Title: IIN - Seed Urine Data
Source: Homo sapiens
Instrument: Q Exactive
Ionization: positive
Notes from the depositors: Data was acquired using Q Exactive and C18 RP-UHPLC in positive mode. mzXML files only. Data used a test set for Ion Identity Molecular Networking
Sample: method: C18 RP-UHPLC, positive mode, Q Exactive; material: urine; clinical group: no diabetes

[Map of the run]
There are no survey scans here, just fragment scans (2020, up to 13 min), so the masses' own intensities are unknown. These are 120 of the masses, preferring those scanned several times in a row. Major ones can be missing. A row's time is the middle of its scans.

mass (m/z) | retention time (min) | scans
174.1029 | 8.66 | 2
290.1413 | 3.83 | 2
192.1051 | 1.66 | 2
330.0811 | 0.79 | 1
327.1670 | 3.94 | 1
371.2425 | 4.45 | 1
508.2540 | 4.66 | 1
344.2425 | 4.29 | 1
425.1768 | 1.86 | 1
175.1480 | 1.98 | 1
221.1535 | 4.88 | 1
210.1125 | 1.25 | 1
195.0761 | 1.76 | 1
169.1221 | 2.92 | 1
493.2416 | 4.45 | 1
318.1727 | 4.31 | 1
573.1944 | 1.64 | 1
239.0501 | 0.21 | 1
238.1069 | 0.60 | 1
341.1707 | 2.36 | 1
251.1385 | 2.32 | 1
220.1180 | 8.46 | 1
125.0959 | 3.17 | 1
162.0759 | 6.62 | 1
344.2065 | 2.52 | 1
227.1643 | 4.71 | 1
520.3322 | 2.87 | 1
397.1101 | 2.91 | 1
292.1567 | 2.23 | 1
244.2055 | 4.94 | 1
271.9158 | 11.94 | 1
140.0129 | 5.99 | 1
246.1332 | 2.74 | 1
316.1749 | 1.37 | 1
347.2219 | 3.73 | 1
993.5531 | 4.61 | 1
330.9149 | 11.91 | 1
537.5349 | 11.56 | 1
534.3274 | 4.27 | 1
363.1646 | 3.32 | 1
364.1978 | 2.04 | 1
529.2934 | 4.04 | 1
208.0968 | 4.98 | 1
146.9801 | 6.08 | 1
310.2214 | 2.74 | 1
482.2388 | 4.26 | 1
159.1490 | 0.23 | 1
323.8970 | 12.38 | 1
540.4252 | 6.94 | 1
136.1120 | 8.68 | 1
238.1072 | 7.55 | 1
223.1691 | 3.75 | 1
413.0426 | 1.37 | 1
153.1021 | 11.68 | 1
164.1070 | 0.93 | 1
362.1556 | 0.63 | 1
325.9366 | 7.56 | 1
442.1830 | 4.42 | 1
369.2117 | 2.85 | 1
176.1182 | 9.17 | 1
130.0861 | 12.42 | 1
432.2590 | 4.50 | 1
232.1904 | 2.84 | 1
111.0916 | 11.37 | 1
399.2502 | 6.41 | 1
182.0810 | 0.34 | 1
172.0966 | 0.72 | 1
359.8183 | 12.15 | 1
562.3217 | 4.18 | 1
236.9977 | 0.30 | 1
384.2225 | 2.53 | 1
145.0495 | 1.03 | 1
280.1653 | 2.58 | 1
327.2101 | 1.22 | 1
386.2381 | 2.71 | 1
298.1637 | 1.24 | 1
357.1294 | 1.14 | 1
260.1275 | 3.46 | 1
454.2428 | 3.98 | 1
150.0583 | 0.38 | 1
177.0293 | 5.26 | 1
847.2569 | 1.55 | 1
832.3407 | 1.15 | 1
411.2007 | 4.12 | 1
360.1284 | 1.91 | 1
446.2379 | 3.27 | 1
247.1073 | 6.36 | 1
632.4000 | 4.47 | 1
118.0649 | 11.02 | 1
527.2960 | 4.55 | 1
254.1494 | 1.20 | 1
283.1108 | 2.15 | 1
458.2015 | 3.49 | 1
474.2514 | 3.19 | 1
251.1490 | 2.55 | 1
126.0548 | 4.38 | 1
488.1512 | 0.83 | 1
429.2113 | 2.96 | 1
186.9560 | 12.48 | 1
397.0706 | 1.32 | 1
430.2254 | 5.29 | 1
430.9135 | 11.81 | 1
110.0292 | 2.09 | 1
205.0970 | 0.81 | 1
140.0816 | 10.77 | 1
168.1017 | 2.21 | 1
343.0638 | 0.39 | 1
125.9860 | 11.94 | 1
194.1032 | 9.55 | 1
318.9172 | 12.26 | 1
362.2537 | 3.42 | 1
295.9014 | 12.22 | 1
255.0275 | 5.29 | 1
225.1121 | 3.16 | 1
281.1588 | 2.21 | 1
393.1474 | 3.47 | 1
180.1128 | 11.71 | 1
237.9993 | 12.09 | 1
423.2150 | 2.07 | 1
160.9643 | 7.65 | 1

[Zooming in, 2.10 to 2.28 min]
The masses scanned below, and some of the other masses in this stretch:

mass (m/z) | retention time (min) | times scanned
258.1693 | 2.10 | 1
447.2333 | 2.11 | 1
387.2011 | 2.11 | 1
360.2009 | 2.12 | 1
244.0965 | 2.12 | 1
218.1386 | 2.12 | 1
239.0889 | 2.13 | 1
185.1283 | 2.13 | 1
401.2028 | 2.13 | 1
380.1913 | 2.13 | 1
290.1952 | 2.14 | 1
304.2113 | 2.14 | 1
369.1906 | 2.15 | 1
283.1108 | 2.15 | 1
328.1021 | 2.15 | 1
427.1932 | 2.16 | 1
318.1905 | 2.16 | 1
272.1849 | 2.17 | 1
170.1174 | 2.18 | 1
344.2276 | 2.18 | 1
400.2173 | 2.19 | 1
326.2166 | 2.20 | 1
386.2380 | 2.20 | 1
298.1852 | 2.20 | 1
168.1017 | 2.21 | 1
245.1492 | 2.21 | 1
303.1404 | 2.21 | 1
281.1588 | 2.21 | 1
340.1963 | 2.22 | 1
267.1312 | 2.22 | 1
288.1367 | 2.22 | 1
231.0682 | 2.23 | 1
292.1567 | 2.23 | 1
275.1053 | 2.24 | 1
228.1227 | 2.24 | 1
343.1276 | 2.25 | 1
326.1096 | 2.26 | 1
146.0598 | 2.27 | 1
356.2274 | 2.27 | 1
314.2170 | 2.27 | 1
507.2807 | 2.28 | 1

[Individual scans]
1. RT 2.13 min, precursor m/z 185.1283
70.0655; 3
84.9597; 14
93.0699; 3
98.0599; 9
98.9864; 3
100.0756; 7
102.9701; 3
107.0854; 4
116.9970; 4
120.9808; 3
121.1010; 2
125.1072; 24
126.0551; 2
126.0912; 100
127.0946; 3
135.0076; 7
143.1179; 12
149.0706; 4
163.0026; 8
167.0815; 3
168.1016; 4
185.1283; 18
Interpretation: C9H17N2O2+; most likely C9H16N2O2 as [M+H]+. No structure assigned. (p = 0.87).
Peak assignments: 98.0599 = C5H8NO+; 100.0756 = C5H10NO+; 107.0854 = C8H11+; 125.1072 = C7H13N2+; 126.0912 = C7H12NO+; 143.1179 = C7H15N2O+; 185.1283 = C9H17N2O2+ precursor
Chance of each structure for C9H16N2O2 [M+H]+: N-[3-(2-oxopyrrolidin-1-yl)propyl]acetamide, CC(=O)NCCCN1CCCC1=O: 26%; something else: 74%

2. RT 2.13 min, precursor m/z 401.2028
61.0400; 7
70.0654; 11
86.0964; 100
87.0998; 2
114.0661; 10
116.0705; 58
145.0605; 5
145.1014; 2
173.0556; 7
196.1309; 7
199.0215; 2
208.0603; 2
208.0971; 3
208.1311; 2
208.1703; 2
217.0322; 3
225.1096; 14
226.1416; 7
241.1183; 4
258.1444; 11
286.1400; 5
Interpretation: C17H29N4O7+; most likely C17H28N4O7 as [M+H]+. No structure assigned. (p = 0.82).
Peak assignments: 70.0654 = C4H8N+; 86.0964 = C5H12N+; 114.0661 = C4H8N3O+; 116.0705 = C5H10NO2+; 145.0605 = C5H9N2O3+; 173.0556 = C6H9N2O4+; 258.1444 = C11H20N3O4+; 286.1400 = C12H20N3O5+

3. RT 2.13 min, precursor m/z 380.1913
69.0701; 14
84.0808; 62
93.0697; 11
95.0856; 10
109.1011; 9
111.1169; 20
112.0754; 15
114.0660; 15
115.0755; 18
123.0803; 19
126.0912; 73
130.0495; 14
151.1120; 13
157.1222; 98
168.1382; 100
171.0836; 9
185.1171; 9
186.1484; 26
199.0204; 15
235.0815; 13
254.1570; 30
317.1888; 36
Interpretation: Composition C16H30NO9+; not identified further. This scan alone may not settle the call. (p = 0.94).
Peak assignments: 69.0701 = C5H9+; 93.0697 = C7H9+; 95.0856 = C7H11+; 109.1011 = C8H13+; 111.1169 = C8H15+; 115.0755 = C6H11O2+; 123.0803 = C8H11O+; 151.1120 = C10H15O+; 157.1222 = C9H17O2+; 168.1382 = C10H18NO+; 185.1171 = C10H17O3+; 186.1484 = C10H20NO2+; 235.0815 = C9H15O7+

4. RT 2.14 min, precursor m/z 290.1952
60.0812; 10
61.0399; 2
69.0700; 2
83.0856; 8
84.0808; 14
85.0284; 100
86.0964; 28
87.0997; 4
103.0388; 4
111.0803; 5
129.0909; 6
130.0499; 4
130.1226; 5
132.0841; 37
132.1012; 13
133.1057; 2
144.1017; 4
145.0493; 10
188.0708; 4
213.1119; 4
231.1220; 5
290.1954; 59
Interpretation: Level 3: CAR 7:0;O | C14H27NO5 | [M+H]+.
Peak assignments: 60.0812 = C3H10N+; 83.0856 = C6H11+; 84.0808 = C5H10N+; 85.0284 = C4H5O2+; 86.0964 = C5H12N+; 103.0388 = C4H7O3+; 111.0803 = C7H11O+; 129.0909 = C7H13O2+; 130.0499 = C5H8NO3+; 130.1226 = C7H16NO+; 132.1012 = C6H14NO2+; 144.1017 = C7H14NO2+; 145.0493 = C6H9O4+; 213.1119 = C11H17O4+; 231.1220 = C11H19O5+; 290.1954 = C14H28NO5+ precursor

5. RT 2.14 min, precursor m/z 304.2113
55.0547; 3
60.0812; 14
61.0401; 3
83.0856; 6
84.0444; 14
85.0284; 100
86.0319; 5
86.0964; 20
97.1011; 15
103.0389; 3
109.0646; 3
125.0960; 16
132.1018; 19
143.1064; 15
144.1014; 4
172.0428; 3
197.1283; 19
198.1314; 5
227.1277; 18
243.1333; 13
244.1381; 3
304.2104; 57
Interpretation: Level 3: CAR 8:0;O | C15H29NO5 | [M+H]+. The places of the oxygens and of any double bond are not determined.
Peak assignments: 60.0812 = C3H10N+; 83.0856 = C6H11+; 84.0444 = C4H6NO+; 85.0284 = C4H5O2+; 86.0964 = C5H12N+; 97.1011 = C7H13+; 125.0960 = C8H13O+; 132.1018 = C6H14NO2+; 143.1064 = C8H15O2+; 227.1277 = C12H19O4+; 304.2104 = C15H30NO5+ precursor

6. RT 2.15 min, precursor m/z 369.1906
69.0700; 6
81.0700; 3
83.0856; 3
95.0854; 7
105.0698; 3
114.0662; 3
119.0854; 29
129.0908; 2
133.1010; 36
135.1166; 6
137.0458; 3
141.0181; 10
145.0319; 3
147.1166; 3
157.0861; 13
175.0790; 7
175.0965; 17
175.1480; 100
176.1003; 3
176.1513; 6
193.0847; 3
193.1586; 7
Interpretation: Composition C19H29O7+; not identified further. Another ion of the same compound would help confirm this. (p = 0.93).
Peak assignments: 69.0700 = C5H9+; 95.0854 = C7H11+; 119.0854 = C9H11+; 133.1010 = C10H13+; 135.1166 = C10H15+; 141.0181 = C6H5O4+; 157.0861 = C8H13O3+; 175.0965 = C8H15O4+; 175.1480 = C13H19+; 193.1586 = C13H21O+

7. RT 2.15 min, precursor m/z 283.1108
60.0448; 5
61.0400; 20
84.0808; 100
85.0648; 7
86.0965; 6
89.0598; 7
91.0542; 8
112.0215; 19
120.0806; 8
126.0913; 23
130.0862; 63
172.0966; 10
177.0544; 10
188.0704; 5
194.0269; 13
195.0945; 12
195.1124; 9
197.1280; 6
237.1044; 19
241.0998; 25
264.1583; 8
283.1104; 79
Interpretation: Level 4: C13H18N2O3S | [M+H]+.
Peak assignments: 60.0448 = C2H6NO+; 84.0808 = C5H10N+; 85.0648 = C5H9O+; 86.0965 = C5H12N+; 91.0542 = C7H7+; 112.0215 = C5H6NS+; 120.0806 = C8H10N+; 126.0913 = C7H12NO+; 130.0862 = C6H12NO2+; 172.0966 = C8H14NO3+; 177.0544 = C10H9O3+; 188.0704 = C11H10NO2+; 194.0269 = C9H8NO2S+; 195.0945 = C10H15N2S+; 195.1124 = C10H15N2O2+; 197.1280 = C10H17N2O2+; 237.1044 = C12H17N2OS+; 241.0998 = C11H17N2O2S+; 283.1104 = C13H19N2O3S+ precursor

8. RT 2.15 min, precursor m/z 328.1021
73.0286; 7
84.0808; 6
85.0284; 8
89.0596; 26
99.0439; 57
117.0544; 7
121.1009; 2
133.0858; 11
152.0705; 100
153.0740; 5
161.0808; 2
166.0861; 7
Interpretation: Composition C14H18NO8+; not identified further. (p = 1.00).
Peak assignments: 73.0286 = C3H5O2+; 84.0808 = C5H10N+; 85.0284 = C4H5O2+; 89.0596 = C4H9O2+; 99.0439 = C5H7O2+; 117.0544 = C5H9O3+; 133.0858 = C6H13O3+; 152.0705 = C8H10NO2+; 166.0861 = C9H12NO2+

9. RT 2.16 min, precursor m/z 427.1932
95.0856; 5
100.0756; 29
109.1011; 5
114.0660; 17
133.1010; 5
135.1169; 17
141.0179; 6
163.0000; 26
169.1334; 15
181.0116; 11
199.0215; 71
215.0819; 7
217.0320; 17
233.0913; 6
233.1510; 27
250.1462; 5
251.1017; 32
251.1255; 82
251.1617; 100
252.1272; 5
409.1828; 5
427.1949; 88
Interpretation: C19H32NaO9+; most likely C19H32O9 as [M+Na]+. No structure assigned. (p = 0.98).
Peak assignments: 95.0856 = C7H11+; 109.1011 = C8H13+; 133.1010 = C10H13+; 135.1169 = C10H15+; 141.0179 = C6H5O4+; 163.0000 = C6H4NaO4+; 181.0116 = C6H6NaO5+; 199.0215 = C6H8NaO6+; 217.0320 = C6H10NaO7+; 233.1510 = C13H22NaO2+; 251.1255 = C12H20NaO4+; 251.1617 = C13H24NaO3+; 409.1828 = C19H30NaO8+; 427.1949 = C19H32NaO9+ precursor

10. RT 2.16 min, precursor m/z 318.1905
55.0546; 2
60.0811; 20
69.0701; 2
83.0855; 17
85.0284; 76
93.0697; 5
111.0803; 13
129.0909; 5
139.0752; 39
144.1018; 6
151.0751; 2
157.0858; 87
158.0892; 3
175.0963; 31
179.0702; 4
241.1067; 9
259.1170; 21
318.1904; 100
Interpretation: Tentatively the lipid CAR 8:1;O2 (C15H27NO6, [M+H]+). (p = 0.53).
Peak assignments: 60.0811 = C3H10N+; 83.0855 = C6H11+; 85.0284 = C4H5O2+; 93.0697 = C7H9+; 111.0803 = C7H11O+; 129.0909 = C7H13O2+; 139.0752 = C8H11O2+; 144.1018 = C7H14NO2+; 157.0858 = C8H13O3+; 175.0963 = C8H15O4+; 241.1067 = C12H17O5+; 259.1170 = C12H19O6+; 318.1904 = C15H28NO6+ precursor

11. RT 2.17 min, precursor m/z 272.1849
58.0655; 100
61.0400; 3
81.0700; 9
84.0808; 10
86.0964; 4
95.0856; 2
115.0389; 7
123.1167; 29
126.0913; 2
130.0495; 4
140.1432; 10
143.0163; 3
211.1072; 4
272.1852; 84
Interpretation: C14H26NO4+; most likely C14H25NO4 as [M+H]+. No structure assigned. (p = 0.97). Class: Fatty Acyls.
Peak assignments: 58.0655 = C3H8N+; 81.0700 = C6H9+; 84.0808 = C5H10N+; 86.0964 = C5H12N+; 115.0389 = C5H7O3+; 123.1167 = C9H15+; 140.1432 = C9H18N+; 272.1852 = C14H26NO4+ precursor
Chance of each structure for C14H25NO4 [M+H]+: COC(=O)CCC(=O)OC1CC(C)(C)NC(C)(C)C1: 25%; CC1(C)CC(OC(=O)CCCC(=O)O)CC(C)(C)N1: 23%; CC(CC(=O)OC1CC(C)(C)NC(C)(C)C1)C(=O)O: 4%; something else: 48%

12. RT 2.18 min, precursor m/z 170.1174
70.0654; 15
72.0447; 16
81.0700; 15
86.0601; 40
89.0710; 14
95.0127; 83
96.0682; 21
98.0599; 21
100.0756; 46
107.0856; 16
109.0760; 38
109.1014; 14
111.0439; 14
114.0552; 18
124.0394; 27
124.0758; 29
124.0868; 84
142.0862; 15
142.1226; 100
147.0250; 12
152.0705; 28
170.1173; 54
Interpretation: Composition C9H16NO2+; not identified further. (p = 0.95).
Peak assignments: 70.0654 = C4H8N+; 72.0447 = C3H6NO+; 81.0700 = C6H9+; 86.0601 = C4H8NO+; 98.0599 = C5H8NO+; 100.0756 = C5H10NO+; 107.0856 = C8H11+; 109.1014 = C8H13+; 111.0439 = C6H7O2+; 114.0552 = C5H8NO2+; 124.0758 = C7H10NO+; 142.0862 = C7H12NO2+; 142.1226 = C8H16NO+; 170.1173 = C9H16NO2+ precursor

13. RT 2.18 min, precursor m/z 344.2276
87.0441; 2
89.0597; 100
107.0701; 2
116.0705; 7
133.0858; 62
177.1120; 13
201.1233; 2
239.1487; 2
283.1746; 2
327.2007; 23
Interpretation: [M+NH4]+ of C14H30O8: heptaethylene glycol, OCCOCCOCCOCCOCCOCCOCCO. (p = 0.96).
Peak assignments: 89.0597 = C4H9O2+; 133.0858 = C6H13O3+; 177.1120 = C8H17O4+; 327.2007 = C14H31O8+
Chance of each structure for C14H30O8 [M+NH4]+: heptaethylene glycol, OCCOCCOCCOCCOCCOCCOCCO: 96%; something else: 4%

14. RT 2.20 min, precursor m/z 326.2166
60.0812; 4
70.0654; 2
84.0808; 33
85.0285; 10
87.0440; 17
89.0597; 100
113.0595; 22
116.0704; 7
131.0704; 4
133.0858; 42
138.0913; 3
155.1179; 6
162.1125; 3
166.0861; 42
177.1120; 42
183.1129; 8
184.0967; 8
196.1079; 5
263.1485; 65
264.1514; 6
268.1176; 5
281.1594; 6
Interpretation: Composition C14H32NO7+; not identified further. Another ion of the same compound would help confirm this. (p = 0.96).
Peak assignments: 84.0808 = C5H10N+; 85.0285 = C4H5O2+; 87.0440 = C4H7O2+; 89.0597 = C4H9O2+; 113.0595 = C6H9O2+; 116.0704 = C5H10NO2+; 131.0704 = C6H11O3+; 133.0858 = C6H13O3+; 166.0861 = C9H12NO2+; 177.1120 = C8H17O4+; 263.1485 = C12H23O6+; 281.1594 = C12H25O7+

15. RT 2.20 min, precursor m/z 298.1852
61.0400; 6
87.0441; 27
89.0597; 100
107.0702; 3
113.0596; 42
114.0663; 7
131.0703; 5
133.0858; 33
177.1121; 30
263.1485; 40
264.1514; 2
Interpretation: C12H28NO7+; most likely C12H24O7 as [M+NH4]+. No structure assigned. (p = 0.99). Class: Organooxygen compounds.
Peak assignments: 87.0441 = C4H7O2+; 89.0597 = C4H9O2+; 113.0596 = C6H9O2+; 131.0703 = C6H11O3+; 133.0858 = C6H13O3+; 177.1121 = C8H17O4+; 263.1485 = C12H23O6+
Chance of each structure for C12H24O7 [M+NH4]+: O=CCOCCOCCOCCOCCOCCO: 15%; 1,4,7,10,13,16-hexaoxacyclooctadecan-2-ol, OC1COCCOCCOCCOCCOCCO1: 8%; 1,4,7,10,13-pentaoxacycloheptadecane-15,16-diol, OC1COCCOCCOCCOCCOCC1O: 7%; O=C(CCCO)OCCOCCOCCOCCO (in silico): 6%; something else: 64%

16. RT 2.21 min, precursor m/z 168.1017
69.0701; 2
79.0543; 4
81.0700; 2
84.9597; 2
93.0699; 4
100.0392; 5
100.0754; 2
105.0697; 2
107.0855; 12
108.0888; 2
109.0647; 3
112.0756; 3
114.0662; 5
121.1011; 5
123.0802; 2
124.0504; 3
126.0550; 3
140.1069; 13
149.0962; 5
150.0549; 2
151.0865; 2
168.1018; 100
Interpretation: Composition C9H14NO2+; not identified further. (p = 0.90).
Peak assignments: 69.0701 = C5H9+; 79.0543 = C6H7+; 81.0700 = C6H9+; 93.0699 = C7H9+; 100.0392 = C4H6NO2+; 100.0754 = C5H10NO+; 105.0697 = C8H9+; 107.0855 = C8H11+; 109.0647 = C7H9O+; 112.0756 = C6H10NO+; 123.0802 = C8H11O+; 126.0550 = C6H8NO2+; 140.1069 = C8H14NO+; 168.1018 = C9H14NO2+ precursor
Chance of each structure for C9H13NO2 [M+H]+: Ethinamate, C#CC1(OC(N)=O)CCCCC1: 34%; Azaspirodecanedione, O=C1CC2(CCCC2)CC(=O)N1: 11%; something else: 55%

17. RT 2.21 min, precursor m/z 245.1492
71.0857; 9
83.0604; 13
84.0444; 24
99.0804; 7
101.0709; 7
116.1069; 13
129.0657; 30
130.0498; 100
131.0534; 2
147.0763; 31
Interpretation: [M+H]+ of C11H20N2O4; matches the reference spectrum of CCCCCC(=O)NC(CCC(N)=O)C(=O)O. Regioisomers cannot be ruled out by MS2.
Peak assignments: 71.0857 = C5H11+; 83.0604 = C4H7N2+; 84.0444 = C4H6NO+; 99.0804 = C6H11O+; 101.0709 = C4H9N2O+; 116.1069 = C6H14NO+; 129.0657 = C5H9N2O2+; 130.0498 = C5H8NO3+; 147.0763 = C5H11N2O3+

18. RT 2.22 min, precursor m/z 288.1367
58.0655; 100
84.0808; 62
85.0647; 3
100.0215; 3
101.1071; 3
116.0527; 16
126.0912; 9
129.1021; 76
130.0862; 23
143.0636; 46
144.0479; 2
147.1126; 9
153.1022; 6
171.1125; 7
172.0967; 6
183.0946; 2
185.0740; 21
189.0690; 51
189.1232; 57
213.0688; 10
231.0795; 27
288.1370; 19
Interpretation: Tentative formulas, best first: C12H22N3O3S+, score 0.64. The first would be C12H21N3O3S as [M+H]+. Under C12H22N3O3S+: peaks explained: 231.0795 C9H15N2O3S+, 213.0688 C9H13N2O2S+, 189.1232 C8H17N2O3+, 189.0690 C7H13N2O2S+, 185.0740 C8H13N2OS+, 172.0967 C8H14NO3+, 171.1125 C8H15N2O2+, 153.1022 C8H13N2O+, 147.1126 C6H15N2O2+, 143.0636 C6H11N2S+, 130.0862 C6H12NO2+, 129.1021 C6H13N2O+, 126.0912 C7H12NO+, 116.0527 C5H10NS+, 84.0808 C5H10N+, 58.0655 C3H8N+. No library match.

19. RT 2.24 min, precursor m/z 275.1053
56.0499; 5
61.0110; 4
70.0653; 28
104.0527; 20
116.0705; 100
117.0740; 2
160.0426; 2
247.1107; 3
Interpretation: C11H19N2O4S+; most likely C11H18N2O4S as [M+H]+. No structure assigned. (p = 1.00). Class: Carboxylic acids and derivatives.
Peak assignments: 56.0499 = C3H6N+; 70.0653 = C4H8N+; 104.0527 = C4H10NS+; 116.0705 = C5H10NO2+
Chance of each structure for C11H18N2O4S [M+H]+: CSCCC(NC=O)C(=O)N1CCCC1C(=O)O (in silico): 23%; something else: 77%

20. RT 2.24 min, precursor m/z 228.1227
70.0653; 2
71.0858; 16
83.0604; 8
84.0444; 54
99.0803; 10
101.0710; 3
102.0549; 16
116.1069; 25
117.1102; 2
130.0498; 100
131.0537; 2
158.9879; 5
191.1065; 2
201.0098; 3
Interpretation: Composition C11H18NO4+; not identified further. (p = 1.00). Class: Carboxylic acids and derivatives.
Peak assignments: 71.0858 = C5H11+; 84.0444 = C4H6NO+; 99.0803 = C6H11O+; 102.0549 = C4H8NO2+; 116.1069 = C6H14NO+; 130.0498 = C5H8NO3+

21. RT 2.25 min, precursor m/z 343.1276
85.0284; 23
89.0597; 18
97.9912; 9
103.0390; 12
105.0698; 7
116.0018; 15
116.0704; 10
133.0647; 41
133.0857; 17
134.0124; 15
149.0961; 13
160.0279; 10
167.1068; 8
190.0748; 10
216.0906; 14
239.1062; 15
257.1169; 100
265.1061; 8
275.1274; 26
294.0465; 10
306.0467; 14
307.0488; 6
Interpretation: Reads as calcium adduct ion (CaC12H26NO6Na+). (p = 0.64)

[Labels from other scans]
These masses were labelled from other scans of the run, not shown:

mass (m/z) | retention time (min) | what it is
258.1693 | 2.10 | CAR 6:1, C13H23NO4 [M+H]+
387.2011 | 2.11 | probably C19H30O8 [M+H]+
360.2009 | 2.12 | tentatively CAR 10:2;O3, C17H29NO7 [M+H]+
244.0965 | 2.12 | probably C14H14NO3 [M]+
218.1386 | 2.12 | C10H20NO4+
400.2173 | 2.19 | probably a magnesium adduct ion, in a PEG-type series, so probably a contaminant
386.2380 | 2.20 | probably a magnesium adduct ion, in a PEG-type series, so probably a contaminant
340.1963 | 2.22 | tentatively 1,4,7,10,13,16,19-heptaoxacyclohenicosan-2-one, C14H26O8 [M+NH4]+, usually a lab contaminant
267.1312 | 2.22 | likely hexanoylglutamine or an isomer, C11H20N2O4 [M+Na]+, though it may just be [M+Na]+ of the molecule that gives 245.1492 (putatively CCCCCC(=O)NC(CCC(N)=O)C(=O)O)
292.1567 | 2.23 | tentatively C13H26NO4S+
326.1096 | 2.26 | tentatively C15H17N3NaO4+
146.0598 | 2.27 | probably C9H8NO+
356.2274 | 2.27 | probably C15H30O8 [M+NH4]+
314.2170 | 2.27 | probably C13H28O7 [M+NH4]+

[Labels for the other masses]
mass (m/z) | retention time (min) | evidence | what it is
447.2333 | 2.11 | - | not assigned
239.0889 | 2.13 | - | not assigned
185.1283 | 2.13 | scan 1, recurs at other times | probably C9H16N2O2 [M+H]+ (perhaps background, or a peak's tail)
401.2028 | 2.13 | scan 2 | probably C17H28N4O7 [M+H]+
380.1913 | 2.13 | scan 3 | probably C16H30NO9+
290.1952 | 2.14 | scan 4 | CAR 7:0;O, C14H27NO5 [M+H]+
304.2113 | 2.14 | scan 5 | CAR 8:0;O, C15H29NO5 [M+H]+
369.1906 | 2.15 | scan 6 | probably C19H29O7+
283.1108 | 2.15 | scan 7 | probably C13H18N2O3S [M+H]+
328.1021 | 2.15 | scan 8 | C14H18NO8+
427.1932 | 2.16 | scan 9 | probably C19H32O9 [M+Na]+
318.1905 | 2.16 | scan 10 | tentatively CAR 8:1;O2, C15H27NO6 [M+H]+
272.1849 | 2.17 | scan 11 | probably C14H25NO4 [M+H]+
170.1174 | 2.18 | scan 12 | C9H16NO2+
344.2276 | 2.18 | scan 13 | heptaethylene glycol, C14H30O8 [M+NH4]+, usually a lab contaminant
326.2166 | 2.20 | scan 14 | probably C14H32NO7+, in a PEG-type series, so probably a contaminant
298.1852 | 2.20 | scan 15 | probably C12H24O7 [M+NH4]+, in a PEG-type series, so probably a contaminant
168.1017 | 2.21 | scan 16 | C9H14NO2+
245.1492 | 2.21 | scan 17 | putatively CCCCCC(=O)NC(CCC(N)=O)C(=O)O, C11H20N2O4 [M+H]+
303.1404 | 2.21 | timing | probably [M+Na]+ of the molecule that gives 298.1852 (C12H24O7), in a PEG-type series, so probably a contaminant
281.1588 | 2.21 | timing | probably [M+H]+ of the molecule that gives 298.1852 (C12H24O7), in a PEG-type series, so probably a contaminant
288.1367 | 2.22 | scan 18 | not assigned
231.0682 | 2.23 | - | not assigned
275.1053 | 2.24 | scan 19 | probably C11H18N2O4S [M+H]+
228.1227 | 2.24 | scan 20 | C11H18NO4+
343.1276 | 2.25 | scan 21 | probably a calcium adduct ion
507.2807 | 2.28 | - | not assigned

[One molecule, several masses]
- At 2.20 min, 3 masses probably come from one molecule, C12H24O7, in a PEG-type series, so probably a contaminant: 298.1852 [M+NH4]+, 281.1588 [M+H]+ and 303.1404 [M+Na]+.